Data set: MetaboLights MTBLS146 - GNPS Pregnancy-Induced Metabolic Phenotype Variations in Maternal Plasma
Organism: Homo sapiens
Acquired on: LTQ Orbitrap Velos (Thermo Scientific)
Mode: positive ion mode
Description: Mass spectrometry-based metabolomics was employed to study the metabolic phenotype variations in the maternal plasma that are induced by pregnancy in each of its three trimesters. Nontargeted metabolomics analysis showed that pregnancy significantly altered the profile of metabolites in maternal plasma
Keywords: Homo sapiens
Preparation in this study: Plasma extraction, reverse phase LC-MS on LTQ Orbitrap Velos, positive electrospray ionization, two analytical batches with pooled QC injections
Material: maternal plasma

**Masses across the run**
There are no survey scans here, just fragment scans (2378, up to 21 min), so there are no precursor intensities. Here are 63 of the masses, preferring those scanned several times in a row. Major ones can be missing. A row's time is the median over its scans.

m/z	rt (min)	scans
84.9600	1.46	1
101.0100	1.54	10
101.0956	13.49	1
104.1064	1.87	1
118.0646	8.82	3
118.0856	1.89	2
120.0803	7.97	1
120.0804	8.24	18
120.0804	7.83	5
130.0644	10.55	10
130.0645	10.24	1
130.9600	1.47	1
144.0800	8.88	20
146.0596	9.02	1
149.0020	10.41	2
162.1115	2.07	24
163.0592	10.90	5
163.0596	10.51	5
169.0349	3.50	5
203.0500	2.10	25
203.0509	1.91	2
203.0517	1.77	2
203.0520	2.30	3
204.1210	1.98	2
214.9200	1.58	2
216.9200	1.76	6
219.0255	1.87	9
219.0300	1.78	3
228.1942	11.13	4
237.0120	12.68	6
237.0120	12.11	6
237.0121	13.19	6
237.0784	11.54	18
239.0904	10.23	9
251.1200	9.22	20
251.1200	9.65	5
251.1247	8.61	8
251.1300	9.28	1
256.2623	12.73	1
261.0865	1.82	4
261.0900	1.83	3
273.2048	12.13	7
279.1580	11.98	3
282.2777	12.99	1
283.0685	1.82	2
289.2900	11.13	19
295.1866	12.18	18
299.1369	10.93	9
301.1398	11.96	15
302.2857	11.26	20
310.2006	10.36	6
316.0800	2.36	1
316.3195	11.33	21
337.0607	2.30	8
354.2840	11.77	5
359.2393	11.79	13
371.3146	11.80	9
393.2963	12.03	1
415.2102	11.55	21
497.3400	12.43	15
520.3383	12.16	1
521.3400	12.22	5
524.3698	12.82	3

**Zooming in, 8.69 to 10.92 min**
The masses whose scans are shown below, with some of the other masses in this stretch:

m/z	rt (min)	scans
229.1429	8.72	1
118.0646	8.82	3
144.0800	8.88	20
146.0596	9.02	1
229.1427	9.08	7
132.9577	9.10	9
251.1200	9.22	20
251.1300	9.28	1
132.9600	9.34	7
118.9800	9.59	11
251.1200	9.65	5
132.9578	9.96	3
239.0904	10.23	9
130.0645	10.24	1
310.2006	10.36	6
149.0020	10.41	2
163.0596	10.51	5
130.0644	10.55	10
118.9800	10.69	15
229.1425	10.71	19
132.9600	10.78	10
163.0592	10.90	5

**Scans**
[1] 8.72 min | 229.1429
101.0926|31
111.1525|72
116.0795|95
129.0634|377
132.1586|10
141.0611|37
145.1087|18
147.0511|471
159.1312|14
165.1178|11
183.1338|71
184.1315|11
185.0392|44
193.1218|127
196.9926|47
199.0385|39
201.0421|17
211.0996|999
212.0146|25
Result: Losses from the precursor: 2 H2O to 193.1218. Tentative composition C12H21O4+. This scan alone may not settle the call. Some main peaks are unassigned, so the spectrum may be mixed.

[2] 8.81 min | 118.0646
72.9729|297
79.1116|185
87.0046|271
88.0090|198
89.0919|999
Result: Tentative composition C8H8N+. This scan alone may not settle the call. Some main peaks are unassigned, so the spectrum may be mixed.

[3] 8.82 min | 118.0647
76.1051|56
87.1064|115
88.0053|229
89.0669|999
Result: Tentative composition C8H8N+. This scan alone may not settle the call. Some main peaks are unassigned, so the spectrum may be mixed.

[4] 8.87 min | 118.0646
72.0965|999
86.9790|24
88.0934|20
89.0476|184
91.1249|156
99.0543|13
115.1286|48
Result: Tentative composition C8H8N+. This scan alone may not settle the call. Some main peaks are unassigned, so the spectrum may be mixed.

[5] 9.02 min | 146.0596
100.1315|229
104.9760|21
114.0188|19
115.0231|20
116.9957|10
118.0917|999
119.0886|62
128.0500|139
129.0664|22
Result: Losses from the precursor: H2O to 128.0500. Tentative composition C9H8NO+. This scan alone may not settle the call. Some main peaks are unassigned, so the spectrum may be mixed.

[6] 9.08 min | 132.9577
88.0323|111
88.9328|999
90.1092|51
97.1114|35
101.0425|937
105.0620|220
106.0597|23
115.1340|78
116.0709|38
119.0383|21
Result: Likely inorganic or metal-containing ion. This scan alone may not settle the call. Confidence 0.70.

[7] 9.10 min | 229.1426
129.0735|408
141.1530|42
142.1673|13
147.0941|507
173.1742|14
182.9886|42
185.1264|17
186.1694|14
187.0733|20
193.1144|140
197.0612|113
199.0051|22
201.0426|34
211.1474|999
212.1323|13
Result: Composition C12H21O4+; not identified further. This scan alone may not settle the call. Some main peaks are unassigned, so the spectrum may be mixed.

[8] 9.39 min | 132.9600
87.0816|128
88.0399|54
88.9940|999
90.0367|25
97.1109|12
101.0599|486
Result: Likely inorganic or metal-containing ion. This scan alone may not settle the call. Confidence 0.78.

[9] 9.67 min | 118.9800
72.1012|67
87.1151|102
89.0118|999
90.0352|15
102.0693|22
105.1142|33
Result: Likely inorganic or metal-containing ion. This scan alone may not settle the call. Confidence 0.78.

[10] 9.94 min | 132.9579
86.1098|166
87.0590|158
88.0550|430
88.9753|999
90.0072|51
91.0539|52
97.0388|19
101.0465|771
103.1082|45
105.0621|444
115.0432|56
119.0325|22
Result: Likely inorganic or metal-containing ion. This scan alone may not settle the call. Confidence 0.65.

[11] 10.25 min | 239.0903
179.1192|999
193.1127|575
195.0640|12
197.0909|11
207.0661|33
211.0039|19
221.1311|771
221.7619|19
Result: Tentative composition C12H15O5+. This scan alone may not settle the call. Some main peaks are unassigned, so the spectrum may be mixed.

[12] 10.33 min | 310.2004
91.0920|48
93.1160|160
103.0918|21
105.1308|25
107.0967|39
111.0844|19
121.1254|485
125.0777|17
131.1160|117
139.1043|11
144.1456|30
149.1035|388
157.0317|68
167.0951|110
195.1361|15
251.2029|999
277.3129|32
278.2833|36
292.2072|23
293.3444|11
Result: Tentative composition C15H29NNaO4+. Another ion of the same compound would help confirm this. Some main peaks are unassigned, so the spectrum may be mixed.

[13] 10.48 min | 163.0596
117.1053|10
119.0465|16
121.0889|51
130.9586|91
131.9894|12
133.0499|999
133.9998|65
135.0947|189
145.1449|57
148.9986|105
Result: Losses from the precursor: CH2O to 133.0499. Tentative composition C6H11O5+. This scan alone may not settle the call. Confidence 0.72.

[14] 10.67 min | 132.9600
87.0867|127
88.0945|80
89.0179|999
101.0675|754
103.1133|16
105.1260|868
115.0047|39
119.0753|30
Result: Likely inorganic or metal-containing ion. This scan alone may not settle the call. Confidence 0.78.

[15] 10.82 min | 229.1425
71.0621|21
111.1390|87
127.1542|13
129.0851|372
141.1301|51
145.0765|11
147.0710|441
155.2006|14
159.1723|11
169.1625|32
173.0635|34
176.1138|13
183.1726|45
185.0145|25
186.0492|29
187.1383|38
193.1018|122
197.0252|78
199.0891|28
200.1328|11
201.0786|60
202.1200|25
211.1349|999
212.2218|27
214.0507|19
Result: Tentative composition C12H21O4+. This scan alone may not settle the call. Confidence 0.68.

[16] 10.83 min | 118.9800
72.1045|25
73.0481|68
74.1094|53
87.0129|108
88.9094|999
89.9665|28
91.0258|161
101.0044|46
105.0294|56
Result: Likely inorganic or metal-containing ion. This scan alone may not settle the call. Confidence 0.78.

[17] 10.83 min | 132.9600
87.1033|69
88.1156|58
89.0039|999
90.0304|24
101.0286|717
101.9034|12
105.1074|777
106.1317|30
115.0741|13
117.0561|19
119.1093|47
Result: Likely inorganic or metal-containing ion. This scan alone may not settle the call. Confidence 0.78.

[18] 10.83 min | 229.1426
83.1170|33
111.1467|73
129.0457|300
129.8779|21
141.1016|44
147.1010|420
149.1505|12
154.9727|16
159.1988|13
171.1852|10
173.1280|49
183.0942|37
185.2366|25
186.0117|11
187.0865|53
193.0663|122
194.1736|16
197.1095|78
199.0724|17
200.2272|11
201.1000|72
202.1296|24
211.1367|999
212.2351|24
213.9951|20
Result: Tentative composition C12H21O4+. This scan alone may not settle the call. Some main peaks are unassigned, so the spectrum may be mixed.

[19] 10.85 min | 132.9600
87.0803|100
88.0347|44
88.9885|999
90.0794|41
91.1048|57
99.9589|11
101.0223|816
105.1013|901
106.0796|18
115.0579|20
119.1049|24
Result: Likely inorganic or metal-containing ion. This scan alone may not settle the call. Confidence 0.78.

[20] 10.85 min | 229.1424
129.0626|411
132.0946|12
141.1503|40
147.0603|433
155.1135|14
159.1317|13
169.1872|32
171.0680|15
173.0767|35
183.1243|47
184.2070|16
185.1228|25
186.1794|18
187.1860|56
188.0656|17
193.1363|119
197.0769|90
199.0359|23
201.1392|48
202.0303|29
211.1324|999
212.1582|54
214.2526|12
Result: Losses from the precursor: H2O to 211.1324. Tentative composition C12H21O4+. This scan alone may not settle the call. Confidence 0.78.

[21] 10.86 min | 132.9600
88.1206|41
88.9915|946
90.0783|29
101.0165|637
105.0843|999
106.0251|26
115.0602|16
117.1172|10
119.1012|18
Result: Likely inorganic or metal-containing ion. This scan alone may not settle the call. Confidence 0.78.

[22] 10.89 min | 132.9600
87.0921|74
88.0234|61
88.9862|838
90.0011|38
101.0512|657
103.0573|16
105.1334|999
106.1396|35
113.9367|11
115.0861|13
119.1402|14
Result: Likely inorganic or metal-containing ion. This scan alone may not settle the call. Confidence 0.78.

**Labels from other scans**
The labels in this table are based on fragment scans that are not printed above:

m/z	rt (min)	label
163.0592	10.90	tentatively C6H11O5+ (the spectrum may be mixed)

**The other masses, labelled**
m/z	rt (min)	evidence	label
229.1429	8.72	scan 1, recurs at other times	tentatively C12H21O4+ (the spectrum may be mixed) (perhaps background, or a peak's tail)
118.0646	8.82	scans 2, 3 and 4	tentatively C8H8N+ (the spectrum may be mixed)
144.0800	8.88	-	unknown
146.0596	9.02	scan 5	tentatively C9H8NO+ (the spectrum may be mixed)
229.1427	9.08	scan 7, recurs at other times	probably C12H21O4+ (the spectrum may be mixed) (perhaps background, or a peak's tail)
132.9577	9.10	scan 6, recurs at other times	probably an inorganic or metal-containing ion (perhaps background, or a peak's tail)
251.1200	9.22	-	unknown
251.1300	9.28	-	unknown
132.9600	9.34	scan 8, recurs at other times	probably an inorganic or metal-containing ion (perhaps background, or a peak's tail)
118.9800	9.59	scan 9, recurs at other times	probably an inorganic or metal-containing ion (perhaps background, or a peak's tail)
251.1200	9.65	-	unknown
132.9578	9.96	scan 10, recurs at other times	probably an inorganic or metal-containing ion (perhaps background, or a peak's tail)
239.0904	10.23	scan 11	tentatively C12H15O5+ (the spectrum may be mixed)
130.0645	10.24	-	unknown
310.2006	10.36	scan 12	tentatively C15H29NNaO4+ (the spectrum may be mixed)
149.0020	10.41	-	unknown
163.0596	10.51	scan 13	tentatively C6H11O5+
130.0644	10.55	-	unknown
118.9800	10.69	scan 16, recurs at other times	probably an inorganic or metal-containing ion (perhaps background, or a peak's tail)
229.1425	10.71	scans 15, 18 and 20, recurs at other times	tentatively C12H21O4+ (perhaps background, or a peak's tail)
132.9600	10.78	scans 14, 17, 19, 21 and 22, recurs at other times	probably an inorganic or metal-containing ion (perhaps background, or a peak's tail)